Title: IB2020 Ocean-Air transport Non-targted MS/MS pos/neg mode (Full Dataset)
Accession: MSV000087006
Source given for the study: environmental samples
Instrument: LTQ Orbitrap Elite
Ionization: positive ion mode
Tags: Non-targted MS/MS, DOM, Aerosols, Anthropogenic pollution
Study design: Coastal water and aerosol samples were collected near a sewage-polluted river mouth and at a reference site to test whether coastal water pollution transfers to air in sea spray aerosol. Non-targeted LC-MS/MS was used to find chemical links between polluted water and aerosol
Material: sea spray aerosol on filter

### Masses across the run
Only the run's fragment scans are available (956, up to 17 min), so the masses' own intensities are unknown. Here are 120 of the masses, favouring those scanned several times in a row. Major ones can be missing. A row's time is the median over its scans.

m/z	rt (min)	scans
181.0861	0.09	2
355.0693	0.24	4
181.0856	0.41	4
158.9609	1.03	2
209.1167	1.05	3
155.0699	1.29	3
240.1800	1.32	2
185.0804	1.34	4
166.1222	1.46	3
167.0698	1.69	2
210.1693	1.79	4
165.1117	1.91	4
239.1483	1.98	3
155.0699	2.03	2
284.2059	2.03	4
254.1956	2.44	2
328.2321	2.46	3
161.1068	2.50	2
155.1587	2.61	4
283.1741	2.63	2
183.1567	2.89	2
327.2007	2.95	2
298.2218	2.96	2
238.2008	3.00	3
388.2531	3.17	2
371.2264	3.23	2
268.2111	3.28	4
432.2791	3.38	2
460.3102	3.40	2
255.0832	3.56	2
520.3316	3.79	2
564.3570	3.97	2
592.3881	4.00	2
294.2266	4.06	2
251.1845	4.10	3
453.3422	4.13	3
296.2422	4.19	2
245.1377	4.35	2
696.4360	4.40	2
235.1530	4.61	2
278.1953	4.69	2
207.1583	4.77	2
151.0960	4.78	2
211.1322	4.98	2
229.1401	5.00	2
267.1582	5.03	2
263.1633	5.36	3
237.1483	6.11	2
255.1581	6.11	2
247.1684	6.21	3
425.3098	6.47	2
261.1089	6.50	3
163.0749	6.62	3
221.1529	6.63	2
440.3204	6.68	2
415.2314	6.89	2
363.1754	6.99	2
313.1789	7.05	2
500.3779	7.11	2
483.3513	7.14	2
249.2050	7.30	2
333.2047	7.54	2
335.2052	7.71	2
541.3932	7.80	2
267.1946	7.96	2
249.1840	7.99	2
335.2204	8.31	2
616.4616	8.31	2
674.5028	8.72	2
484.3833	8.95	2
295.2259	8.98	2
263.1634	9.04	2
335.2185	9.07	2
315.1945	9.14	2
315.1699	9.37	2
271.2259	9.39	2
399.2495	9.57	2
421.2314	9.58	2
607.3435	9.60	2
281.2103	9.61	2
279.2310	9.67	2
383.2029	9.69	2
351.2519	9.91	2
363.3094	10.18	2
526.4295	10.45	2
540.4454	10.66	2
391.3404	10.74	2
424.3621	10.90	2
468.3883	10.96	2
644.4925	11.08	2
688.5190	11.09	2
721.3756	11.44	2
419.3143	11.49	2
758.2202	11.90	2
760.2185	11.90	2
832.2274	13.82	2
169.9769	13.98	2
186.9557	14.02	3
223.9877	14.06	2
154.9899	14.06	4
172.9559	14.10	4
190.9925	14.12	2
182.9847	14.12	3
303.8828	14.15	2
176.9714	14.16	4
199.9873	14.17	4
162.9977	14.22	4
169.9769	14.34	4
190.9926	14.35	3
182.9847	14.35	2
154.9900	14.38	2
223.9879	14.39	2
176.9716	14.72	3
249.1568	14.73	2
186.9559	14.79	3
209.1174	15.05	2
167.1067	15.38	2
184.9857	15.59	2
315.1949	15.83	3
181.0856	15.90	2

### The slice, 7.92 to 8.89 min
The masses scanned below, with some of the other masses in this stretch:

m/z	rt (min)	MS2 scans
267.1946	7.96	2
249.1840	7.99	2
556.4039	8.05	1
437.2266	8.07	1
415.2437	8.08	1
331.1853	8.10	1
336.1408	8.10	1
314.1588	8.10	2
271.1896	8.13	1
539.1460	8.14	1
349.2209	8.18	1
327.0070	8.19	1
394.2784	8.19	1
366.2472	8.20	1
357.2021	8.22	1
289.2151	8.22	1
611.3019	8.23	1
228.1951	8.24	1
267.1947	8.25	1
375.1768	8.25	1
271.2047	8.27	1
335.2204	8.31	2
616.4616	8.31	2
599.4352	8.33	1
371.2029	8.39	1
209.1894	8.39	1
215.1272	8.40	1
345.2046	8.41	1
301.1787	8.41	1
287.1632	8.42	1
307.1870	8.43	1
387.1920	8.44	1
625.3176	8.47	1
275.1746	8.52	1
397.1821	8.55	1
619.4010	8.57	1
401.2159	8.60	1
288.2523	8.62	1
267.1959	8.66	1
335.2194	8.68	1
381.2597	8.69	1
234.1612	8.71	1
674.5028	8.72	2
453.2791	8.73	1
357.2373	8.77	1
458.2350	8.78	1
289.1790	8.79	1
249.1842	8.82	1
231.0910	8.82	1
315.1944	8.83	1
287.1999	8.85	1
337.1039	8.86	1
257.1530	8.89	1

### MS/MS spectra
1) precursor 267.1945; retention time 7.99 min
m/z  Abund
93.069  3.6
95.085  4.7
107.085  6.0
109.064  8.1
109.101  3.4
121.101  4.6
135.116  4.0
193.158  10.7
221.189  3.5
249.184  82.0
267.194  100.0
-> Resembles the [M+H]+ spectrum of FA 18:2;O (m/z 297.2424); the precursor differs by -C2H6. (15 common, 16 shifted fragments) So [M+H]+ of C16H26O3. The link is tentative.
Annotated peaks:
  93.069: C7H9+
  95.085: C7H11+
  107.085: C8H11+
  109.064: C7H9O+
  109.101: C8H13+
  121.101: C9H13+
  135.116: C10H15+
  221.189: C15H25O+ (CH2O2 lost)
  249.184: C16H25O2+ (H2O lost)
  267.194: C16H27O3+ (precursor)

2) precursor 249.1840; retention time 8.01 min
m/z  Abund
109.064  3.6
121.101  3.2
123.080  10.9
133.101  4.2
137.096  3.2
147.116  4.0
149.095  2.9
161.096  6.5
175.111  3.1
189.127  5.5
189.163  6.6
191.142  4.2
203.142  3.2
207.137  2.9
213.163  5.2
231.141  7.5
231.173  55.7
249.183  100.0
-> Comes out with scan 1, and together they fit one molecule, C16H26O3, as [M+H]+ there and [M+H-H2O]+ here. That would make the ion C16H25O2+.
Annotated peaks:
  109.064: C7H9O+
  121.101: C9H13+
  123.080: C8H11O+
  133.101: C10H13+
  137.096: C9H13O+
  147.116: C11H15+
  149.095: C10H13O+
  161.096: C11H13O+ (C5H12O lost)
  175.111: C12H15O+ (C4H10O lost)
  189.127: C13H17O+ (C3H8O lost)
  189.163: C14H21+ (C2H4O2 lost)
  191.142: C13H19O+ (C3H6O lost)
  203.142: C14H19O+ (C2H6O lost)
  207.137: C13H19O2+ (C3H6 lost)
  213.163: C16H21+ (2 H2O lost)
  231.173: C16H23O+ (H2O lost)
  249.183: C16H25O2+ (precursor)

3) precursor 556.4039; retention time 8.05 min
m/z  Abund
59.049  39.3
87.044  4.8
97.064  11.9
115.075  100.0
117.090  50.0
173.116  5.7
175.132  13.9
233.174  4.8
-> Likely formula C27H54O10 ([M+NH4]+, ion C27H58NO10+). (p = 0.92). Likely class: Organooxygen compounds.
Candidates for C27H54O10 [M+NH4]+, with the chance of each:
  CC(O)COC(C)COC(C)COC(C)COC(C)COC(C)COC(C)COC(C)COCC1CO1 (in silico) (0.11)
  CC(CO)OCC(C)OCC(C)OCC(C)OCC(C)OCC(C)OCC(C)OCC(C)OCC1CO1 (in silico) (0.03)
  none of these (0.86)
Annotated peaks:
  59.049: C3H7O+
  87.044: C4H7O2+
  97.064: C6H9O+
  115.075: C6H11O2+
  117.090: C6H13O2+
  173.116: C9H17O3+
  175.132: C9H19O3+
  233.174: C12H25O4+

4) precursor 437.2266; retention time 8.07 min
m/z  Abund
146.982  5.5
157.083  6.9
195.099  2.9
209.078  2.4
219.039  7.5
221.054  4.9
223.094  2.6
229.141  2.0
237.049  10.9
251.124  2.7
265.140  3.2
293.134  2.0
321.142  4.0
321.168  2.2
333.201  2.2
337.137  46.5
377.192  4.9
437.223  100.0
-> Likely formula C18H39O8P ([M+Na]+, ion C18H39NaO8P+). (p = 0.89). Likely class: Organic phosphoric acids and derivatives.
Candidates for C18H39O8P [M+Na]+, with the chance of each:
  bis(2-butoxyethyl) 2-(4-hydroxybutoxy)ethyl phosphate, CCCCOCCOP(=O)(OCCOCCCC)OCCOCCCCO (0.36)
  bis(2-butoxyethyl) 2-(3-hydroxybutoxy)ethyl phosphate, CCCCOCCOP(=O)(OCCOCCCC)OCCOCCC(C)O (0.25)
  bis(2-butoxyethyl) 2-(2-hydroxybutoxy)ethyl phosphate, CCCCOCCOP(=O)(OCCOCCCC)OCCOCC(O)CC (in silico) (0.04)
  none of these (0.35)
Annotated peaks:
  146.982: C2H5NaO4P+
  157.083: C6H14NaO3+
  219.039: C6H13NaO5P+
  221.054: C6H15NaO5P+
  237.049: C6H15NaO6P+
  321.142: C12H27NaO6P+
  337.137: C12H27NaO7P+
  437.223: C18H39NaO8P+ (precursor)

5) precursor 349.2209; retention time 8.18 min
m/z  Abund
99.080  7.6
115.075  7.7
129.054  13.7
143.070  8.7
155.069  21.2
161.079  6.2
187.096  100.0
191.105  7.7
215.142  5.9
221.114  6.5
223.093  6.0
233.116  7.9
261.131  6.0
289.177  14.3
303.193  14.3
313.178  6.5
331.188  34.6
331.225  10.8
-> Ion formula C17H33O7+; adduct and structure open. This ion alone may not settle the call. (p = 0.96).
Annotated peaks:
  99.080: C6H11O+
  115.075: C6H11O2+
  129.054: C6H9O3+
  143.070: C7H11O3+
  155.069: C8H11O3+
  187.096: C9H15O4+
  215.142: C15H19O+
  233.116: C14H17O3+
  261.131: C12H21O6+ (C5H12O lost)

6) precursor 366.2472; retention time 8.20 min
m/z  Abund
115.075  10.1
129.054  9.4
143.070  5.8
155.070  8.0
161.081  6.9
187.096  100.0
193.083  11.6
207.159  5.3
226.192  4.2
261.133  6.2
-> Likely formula C17H32O7 ([M+NH4]+, ion C17H36NO7+). (p = 0.95).
Candidates for C17H32O7 [M+NH4]+, with the chance of each:
  CCCCOCCOCCOCCOC(=O)CCCCC(=O)OC (in silico) (0.15)
  none of these (0.85)
Annotated peaks:
  115.075: C6H11O2+
  129.054: C6H9O3+
  143.070: C7H11O3+
  155.070: C8H11O3+
  161.081: C7H13O4+
  187.096: C9H15O4+
  207.159: C10H23O4+

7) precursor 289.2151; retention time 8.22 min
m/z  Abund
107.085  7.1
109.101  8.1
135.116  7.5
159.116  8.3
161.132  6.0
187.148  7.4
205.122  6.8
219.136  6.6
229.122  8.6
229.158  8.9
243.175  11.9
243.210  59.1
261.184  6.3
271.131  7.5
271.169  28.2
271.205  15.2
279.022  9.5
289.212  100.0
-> Ion formula C19H29O2+; adduct and structure open. (p = 1.00).
Annotated peaks:
  107.085: C8H11+
  109.101: C8H13+
  135.116: C10H15+
  159.116: C12H15+
  161.132: C12H17+
  187.148: C14H19+
  205.122: C13H17O2+ (C6H12 lost)
  219.136: C14H19O2+ (C5H10 lost)
  229.158: C16H21O+ (C3H8O lost)
  243.210: C18H27+ (CH2O2 lost)
  261.184: C17H25O2+ (C2H4 lost)
  271.205: C19H27O+ (H2O lost)
  289.212: C19H29O2+ (precursor)

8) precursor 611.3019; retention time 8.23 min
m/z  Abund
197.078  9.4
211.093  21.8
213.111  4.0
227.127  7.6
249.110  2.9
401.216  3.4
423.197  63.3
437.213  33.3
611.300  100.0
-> Ion formula C29H48NaO12+; adduct and structure open. (p = 0.98). Likely class: Glycerolipids.
Annotated peaks:
  197.078: C8H14NaO4+
  211.093: C9H16NaO4+
  213.111: C11H17O4+
  227.127: C12H19O4+
  401.216: C20H33O8+
  423.197: C20H32NaO8+
  437.213: C21H34NaO8+
  611.300: C29H48NaO12+ (precursor)

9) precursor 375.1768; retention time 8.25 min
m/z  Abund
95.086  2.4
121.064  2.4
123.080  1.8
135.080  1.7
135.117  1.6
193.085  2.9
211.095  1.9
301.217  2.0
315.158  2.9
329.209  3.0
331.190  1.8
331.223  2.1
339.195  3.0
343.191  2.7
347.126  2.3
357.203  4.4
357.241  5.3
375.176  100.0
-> Likely formula C19H28O6 ([M+Na]+, ion C19H28NaO6+).

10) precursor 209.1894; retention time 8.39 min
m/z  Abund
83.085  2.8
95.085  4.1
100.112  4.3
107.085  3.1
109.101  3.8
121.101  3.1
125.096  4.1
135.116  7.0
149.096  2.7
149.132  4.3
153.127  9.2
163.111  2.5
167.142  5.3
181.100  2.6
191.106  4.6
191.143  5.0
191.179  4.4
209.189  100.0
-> Ion formula C14H25O+; adduct and structure open. (p = 1.00).
Annotated peaks:
  83.085: C6H11+
  95.085: C7H11+
  107.085: C8H11+
  109.101: C8H13+
  121.101: C9H13+ (C5H12O lost)
  125.096: C8H13O+ (C6H12 lost)
  135.116: C10H15+ (C4H10O lost)
  149.132: C11H17+ (C3H8O lost)
  153.127: C10H17O+ (C4H8 lost)
  167.142: C11H19O+ (C3H6 lost)
  191.179: C14H23+ (H2O lost)
  209.189: C14H25O+ (precursor)

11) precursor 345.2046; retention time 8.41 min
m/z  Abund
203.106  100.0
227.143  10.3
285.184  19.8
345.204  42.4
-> Likely formula C21H28O4 ([M+H]+, ion C21H29O4+). (p = 0.96). Likely class: Prenol lipids.
Candidates for C21H28O4 [M+H]+, with the chance of each:
  COC(=O)C1(C)CCCC2(C)c3cc(OC)c(C(C)=O)cc3CCC12 (0.24)
  Methyl 15-hydroxy-7-oxodehydroabietate, COC(=O)C1(C)CCCC2(C)c3ccc(C(C)(C)O)cc3C(=O)CC12 (0.12)
  COC(=O)C1(C)CCCC2(C)c3cc(O)c(C(C)C)cc3C(=O)CC12 (0.04)
  none of these (0.60)
Annotated peaks:
  203.106: C13H15O2+
  227.143: C16H19O+
  285.184: C19H25O2+ (C2H4O2 lost)
  345.204: C21H29O4+ (precursor)

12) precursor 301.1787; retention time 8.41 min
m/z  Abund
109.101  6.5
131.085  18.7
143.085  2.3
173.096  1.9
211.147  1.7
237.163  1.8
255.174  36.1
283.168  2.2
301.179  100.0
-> Ion formula C19H25O3+; adduct and structure open. (p = 1.00).
Annotated peaks:
  109.101: C8H13+
  131.085: C10H11+
  143.085: C11H11+
  173.096: C12H13O+
  211.147: C16H19+ (C3H6O3 lost)
  237.163: C18H21+ (CH2O2 + H2O lost)
  255.174: C18H23O+ (CH2O2 lost)
  283.168: C19H23O2+ (H2O lost)
  301.179: C19H25O3+ (precursor)

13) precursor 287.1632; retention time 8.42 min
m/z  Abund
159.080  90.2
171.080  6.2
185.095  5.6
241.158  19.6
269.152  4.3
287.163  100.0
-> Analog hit: 1,4a-dimethyl-9-oxo-7-propan-2-yl-3,4,10,10a-tetrahydro-2H-phenanthrene-1-carboxylic acid | CC(C)c1ccc2c(c1)C(=O)CC1C(C)(C(=O)O)CCCC21C | [M+H]+ | delta -28.0313 | -C2H4. (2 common, 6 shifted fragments) Formula C18H22O3, [M+H]+. The scaffold is a hypothesis.
Annotated peaks:
  159.080: C11H11O+
  171.080: C12H11O+
  185.095: C13H13O+
  241.158: C17H21O+ (CH2O2 lost)
  287.163: C18H23O3+ (precursor)

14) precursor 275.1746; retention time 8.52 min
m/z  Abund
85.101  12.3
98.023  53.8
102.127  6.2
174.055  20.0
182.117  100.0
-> Likely formula C16H22N2O2 ([M+H]+, ion C16H23N2O2+). (p = 0.97). Likely class: Benzene and substituted derivatives.
Annotated peaks:
  85.101: C6H13+
  98.023: C4H4NO2+
  102.127: C6H16N+
  174.055: C10H8NO2+
  182.117: C10H16NO2+ (C6H7N lost)

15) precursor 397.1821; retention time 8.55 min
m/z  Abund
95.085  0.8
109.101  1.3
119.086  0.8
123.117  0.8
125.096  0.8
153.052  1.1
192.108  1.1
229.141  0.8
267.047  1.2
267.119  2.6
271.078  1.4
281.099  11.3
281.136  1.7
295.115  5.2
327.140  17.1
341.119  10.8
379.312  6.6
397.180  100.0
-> Likely formula C18H30O8 ([M+Na]+, ion C18H30NaO8+). (p = 0.99). Likely class: Carboxylic acids and derivatives.
Annotated peaks:
  95.085: C7H11+
  109.101: C8H13+
  119.086: C9H11+
  123.117: C9H15+
  125.096: C8H13O+
  153.052: C6H10NaO3+
  229.141: C10H22NaO4+
  267.047: C10H12NaO7+
  267.119: C12H20NaO5+
  271.078: C10H16NaO7+
  281.099: C12H18NaO6+
  281.136: C13H22NaO5+
  295.115: C13H20NaO6+
  327.140: C14H24NaO7+ (C4H6O lost)
  341.119: C14H22NaO8+ (C4H8 lost)
  397.180: C18H30NaO8+ (precursor)

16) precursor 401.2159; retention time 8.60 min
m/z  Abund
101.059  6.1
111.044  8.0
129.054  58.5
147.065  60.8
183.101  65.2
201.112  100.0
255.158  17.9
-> Ion formula C20H33O8+; adduct and structure open. (p = 1.00). Likely class: Carboxylic acids and derivatives.
Annotated peaks:
  101.059: C5H9O2+
  111.044: C6H7O2+
  129.054: C6H9O3+
  147.065: C6H11O4+
  183.101: C10H15O3+
  201.112: C10H17O4+
  255.158: C14H23O4+

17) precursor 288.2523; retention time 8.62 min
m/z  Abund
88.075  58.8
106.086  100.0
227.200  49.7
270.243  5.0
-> Putatively Lauryl diethanolamide (C16H33NO3, [M+H]+): C(CO)N(CCO)C(=O)CCCCCCCCCCC Branching and double-bond position are not determined by this spectrum. Class: Fatty Acyls.
Annotated peaks:
  88.075: C4H10NO+
  106.086: C4H12NO2+
  227.200: C14H27O2+ (C2H7NO lost)

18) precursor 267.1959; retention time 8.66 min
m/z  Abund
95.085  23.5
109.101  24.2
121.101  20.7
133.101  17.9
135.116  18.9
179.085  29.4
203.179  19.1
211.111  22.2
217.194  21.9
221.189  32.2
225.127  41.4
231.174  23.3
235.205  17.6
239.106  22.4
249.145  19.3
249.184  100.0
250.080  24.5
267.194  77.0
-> Ion formula C16H27O3+; adduct and structure open. (p = 1.00).
Annotated peaks:
  95.085: C7H11+
  109.101: C8H13+
  121.101: C9H13+
  133.101: C10H13+
  135.116: C10H15+
  203.179: C15H23+ (CH2O2 + H2O lost)
  221.189: C15H25O+ (CH2O2 lost)
  231.174: C16H23O+ (2 H2O lost)
  249.184: C16H25O2+ (H2O lost)
  267.194: C16H27O3+ (precursor)

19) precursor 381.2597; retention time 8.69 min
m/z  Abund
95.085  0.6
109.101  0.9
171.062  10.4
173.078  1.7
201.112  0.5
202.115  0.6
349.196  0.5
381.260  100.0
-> Best ion formula, uncertain: C20H38NaO5+. (p = 0.65).
Annotated peaks:
  95.085: C7H11+
  109.101: C8H13+
  171.062: C6H12NaO4+
  173.078: C6H14NaO4+
  201.112: C10H17O4+
  381.260: C20H38NaO5+ (precursor)

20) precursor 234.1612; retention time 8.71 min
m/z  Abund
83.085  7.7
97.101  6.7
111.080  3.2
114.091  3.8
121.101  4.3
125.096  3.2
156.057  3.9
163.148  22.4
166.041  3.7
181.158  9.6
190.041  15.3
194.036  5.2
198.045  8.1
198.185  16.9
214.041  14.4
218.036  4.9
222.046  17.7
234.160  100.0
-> Best ion formula, uncertain: C12H25ClNO+.

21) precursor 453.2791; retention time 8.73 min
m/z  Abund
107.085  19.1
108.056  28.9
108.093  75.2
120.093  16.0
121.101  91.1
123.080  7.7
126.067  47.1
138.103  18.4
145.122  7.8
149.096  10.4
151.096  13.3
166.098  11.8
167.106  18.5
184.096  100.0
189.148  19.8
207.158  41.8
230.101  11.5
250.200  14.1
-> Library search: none. Formula candidates: C20H41N2O9+, score 0.34. Precursor loses C8H13NO5 to 250.200. By mass alone: 167.106 C10H15O2+, 151.096 C6H15O4+, 149.096 C10H13O+, 145.122 C8H17O2+, 123.080 C8H11O+, 121.101 C9H13+, 107.085 C8H11+.

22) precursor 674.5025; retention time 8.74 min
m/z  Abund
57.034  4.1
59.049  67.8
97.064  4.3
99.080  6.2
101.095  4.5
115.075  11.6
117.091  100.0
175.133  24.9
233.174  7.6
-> C33H68O12, seen as [M+NH4]+; assigned to PPG (11), CC(O)COC(C)COC(C)COC(C)COC(C)COC(C)COC(C)COC(C)COC(C)COC(C)COC(C)CO. (p = 0.92). Likely class: Organooxygen compounds.
Candidates for C33H68O12 [M+NH4]+, with the chance of each:
  PPG (11), CC(O)COC(C)COC(C)COC(C)COC(C)COC(C)COC(C)COC(C)COC(C)COC(C)COC(C)CO (0.92)
  none of these (0.08)
Annotated peaks:
  57.034: C3H5O+
  59.049: C3H7O+
  97.064: C6H9O+
  99.080: C6H11O+
  101.095: C6H13O+
  115.075: C6H11O2+
  117.091: C6H13O2+
  175.133: C9H19O3+
  233.174: C12H25O4+

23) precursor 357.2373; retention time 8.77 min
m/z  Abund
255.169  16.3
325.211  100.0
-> Ion formula C18H33N2O5+; adduct and structure open. (p = 0.97).
Annotated peaks:
  255.169: C13H23N2O3+
  325.211: C17H29N2O4+ (CH4O lost)

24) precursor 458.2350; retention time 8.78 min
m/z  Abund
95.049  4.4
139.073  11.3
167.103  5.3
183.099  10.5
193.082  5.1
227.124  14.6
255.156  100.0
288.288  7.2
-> Best ion formula, uncertain: C20H37NNaO9+. (p = 0.51).
Annotated peaks:
  95.049: C6H7O+
  139.073: C6H12NaO2+
  167.103: C8H16NaO2+
  183.099: C8H16NaO3+
  193.082: C9H14NaO3+
  227.124: C10H20NaO4+
  255.156: C12H24NaO4+

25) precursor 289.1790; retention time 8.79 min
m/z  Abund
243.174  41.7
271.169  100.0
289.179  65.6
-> Likely formula C18H24O3 ([M+H]+, ion C18H25O3+). (p = 0.96).
Annotated peaks:
  243.174: C17H23O+ (CH2O2 lost)
  271.169: C18H23O2+ (H2O lost)
  289.179: C18H25O3+ (precursor)

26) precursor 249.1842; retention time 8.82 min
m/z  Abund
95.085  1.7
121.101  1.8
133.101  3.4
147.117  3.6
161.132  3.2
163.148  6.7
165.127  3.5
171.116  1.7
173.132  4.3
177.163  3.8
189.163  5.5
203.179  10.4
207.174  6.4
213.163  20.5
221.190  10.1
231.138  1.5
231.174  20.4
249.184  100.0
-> Likely formula C16H24O2 ([M+H]+, ion C16H25O2+). (p = 0.77).
Annotated peaks:
  95.085: C7H11+
  121.101: C9H13+
  133.101: C10H13+
  147.117: C11H15+
  161.132: C12H17+ (C4H8O2 lost)
  163.148: C12H19+ (C4H6O2 lost)
  165.127: C11H17O+ (C5H8O lost)
  171.116: C13H15+
  173.132: C13H17+ (C3H8O2 lost)
  177.163: C13H21+ (C3H4O2 lost)
  189.163: C14H21+ (C2H4O2 lost)
  203.179: C15H23+ (CH2O2 lost)
  207.174: C14H23O+ (C2H2O lost)
  213.163: C16H21+ (2 H2O lost)
  221.190: C15H25O+ (CO lost)
  231.174: C16H23O+ (H2O lost)
  249.184: C16H25O2+ (precursor)

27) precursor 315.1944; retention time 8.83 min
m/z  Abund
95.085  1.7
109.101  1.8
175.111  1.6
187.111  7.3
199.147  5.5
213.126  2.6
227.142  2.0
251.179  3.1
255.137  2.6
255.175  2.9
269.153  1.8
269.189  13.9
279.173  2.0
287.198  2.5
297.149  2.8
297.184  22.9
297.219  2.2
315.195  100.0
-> Ion formula C20H27O3+; adduct and structure open. (p = 0.99).
Annotated peaks:
  95.085: C7H11+
  109.101: C8H13+
  175.111: C12H15O+
  187.111: C13H15O+
  199.147: C15H19+
  213.126: C15H17O+
  227.142: C16H19O+ (C4H8O2 lost)
  251.179: C19H23+ (CH2O2 + H2O lost)
  255.137: C17H19O2+ (C3H8O lost)
  269.153: C18H21O2+ (C2H6O lost)
  269.189: C19H25O+ (CH2O2 lost)
  279.173: C20H23O+ (2 H2O lost)
  297.184: C20H25O2+ (H2O lost)
  315.195: C20H27O3+ (precursor)

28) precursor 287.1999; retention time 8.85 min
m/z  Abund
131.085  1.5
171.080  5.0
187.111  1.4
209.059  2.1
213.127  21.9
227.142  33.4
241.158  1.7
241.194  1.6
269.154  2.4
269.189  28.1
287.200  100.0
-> Ion formula C19H27O2+; adduct and structure open. (p = 1.00). Likely class: Prenol lipids.
Annotated peaks:
  131.085: C10H11+
  171.080: C12H11O+
  187.111: C13H15O+
  213.127: C15H17O+ (C4H10O lost)
  227.142: C16H19O+ (C3H8O lost)
  241.158: C17H21O+ (C2H6O lost)
  241.194: C18H25+ (CH2O2 lost)
  269.189: C19H25O+ (H2O lost)
  287.200: C19H27O2+ (precursor)

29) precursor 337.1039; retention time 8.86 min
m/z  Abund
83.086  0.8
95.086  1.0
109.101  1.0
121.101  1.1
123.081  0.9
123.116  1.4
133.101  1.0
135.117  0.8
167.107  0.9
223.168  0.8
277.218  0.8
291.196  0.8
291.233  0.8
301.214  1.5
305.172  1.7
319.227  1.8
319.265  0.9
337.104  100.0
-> Best ion formula, uncertain: C18H18NaO5+.

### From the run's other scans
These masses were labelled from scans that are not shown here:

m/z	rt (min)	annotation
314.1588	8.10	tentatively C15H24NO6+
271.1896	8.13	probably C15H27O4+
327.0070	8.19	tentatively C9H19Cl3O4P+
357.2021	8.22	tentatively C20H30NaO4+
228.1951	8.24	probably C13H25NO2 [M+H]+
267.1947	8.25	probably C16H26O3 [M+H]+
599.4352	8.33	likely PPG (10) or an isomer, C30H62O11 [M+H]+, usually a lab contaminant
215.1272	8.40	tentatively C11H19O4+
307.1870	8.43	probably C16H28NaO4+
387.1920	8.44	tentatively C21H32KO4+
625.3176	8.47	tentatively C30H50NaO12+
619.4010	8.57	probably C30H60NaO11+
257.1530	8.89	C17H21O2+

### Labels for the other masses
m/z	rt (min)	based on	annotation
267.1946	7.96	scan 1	probably C16H26O3 [M+H]+
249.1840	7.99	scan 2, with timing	probably [M+H-H2O]+ of the molecule that gives 267.1946 (C16H26O3)
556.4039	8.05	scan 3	probably C27H54O10 [M+NH4]+
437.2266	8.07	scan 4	probably C18H39O8P [M+Na]+
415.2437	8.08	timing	probably [M+H]+ of the molecule that gives 437.2266 (C18H39O8P)
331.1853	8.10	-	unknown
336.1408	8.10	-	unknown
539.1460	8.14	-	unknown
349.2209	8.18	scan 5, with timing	probably [M+H]+ of the molecule that gives 366.2472 (C17H32O7)
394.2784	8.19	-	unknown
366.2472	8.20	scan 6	probably C17H32O7 [M+NH4]+
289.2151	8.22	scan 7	C19H29O2+
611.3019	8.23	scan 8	C29H48NaO12+
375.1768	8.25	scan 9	probably C19H28O6 [M+Na]+
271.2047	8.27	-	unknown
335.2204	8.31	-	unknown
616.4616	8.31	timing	probably [M+NH4]+ of the molecule that gives 599.4352 (likely PPG (10) or an isomer), usually a lab contaminant
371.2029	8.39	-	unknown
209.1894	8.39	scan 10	C14H25O+
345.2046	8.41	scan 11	probably C21H28O4 [M+H]+
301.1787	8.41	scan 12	C19H25O3+
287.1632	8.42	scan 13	probably C18H22O3 [M+H]+
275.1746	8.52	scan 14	probably C16H22N2O2 [M+H]+
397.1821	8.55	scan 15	probably C18H30O8 [M+Na]+
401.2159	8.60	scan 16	C20H33O8+
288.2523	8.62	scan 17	putatively Lauryl diethanolamide or an isomer, C16H33NO3 [M+H]+, usually a lab contaminant
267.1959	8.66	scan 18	C16H27O3+
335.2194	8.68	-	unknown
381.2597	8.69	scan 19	tentatively C20H38NaO5+
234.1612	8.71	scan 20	tentatively C12H25ClNO+
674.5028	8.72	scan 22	PPG (11), C33H68O12 [M+NH4]+, usually a lab contaminant
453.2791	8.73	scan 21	unknown
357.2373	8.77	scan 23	C18H33N2O5+
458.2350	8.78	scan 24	tentatively C20H37NNaO9+
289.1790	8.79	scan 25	probably C18H24O3 [M+H]+
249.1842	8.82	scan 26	probably C16H24O2 [M+H]+
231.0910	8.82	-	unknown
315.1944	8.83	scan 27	C20H27O3+
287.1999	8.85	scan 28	C19H27O2+
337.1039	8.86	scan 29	tentatively C18H18NaO5+

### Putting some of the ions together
- At 7.96 min, 2 masses probably come from one molecule, C16H26O3: 267.1946 [M+H]+ and 249.1840 [M+H-H2O]+.
- At 8.07 min, 2 masses probably come from one molecule, C18H39O8P: 437.2266 [M+Na]+ and 415.2437 [M+H]+.
- At 8.20 min, 2 masses probably come from one molecule, C17H32O7: 366.2472 [M+NH4]+ and 349.2209 [M+H]+.
- At 8.33 min, 2 masses probably come from one molecule, likely PPG (10) or an isomer (C30H62O11), usually a lab contaminant: 599.4352 [M+H]+ and 616.4616 [M+NH4]+.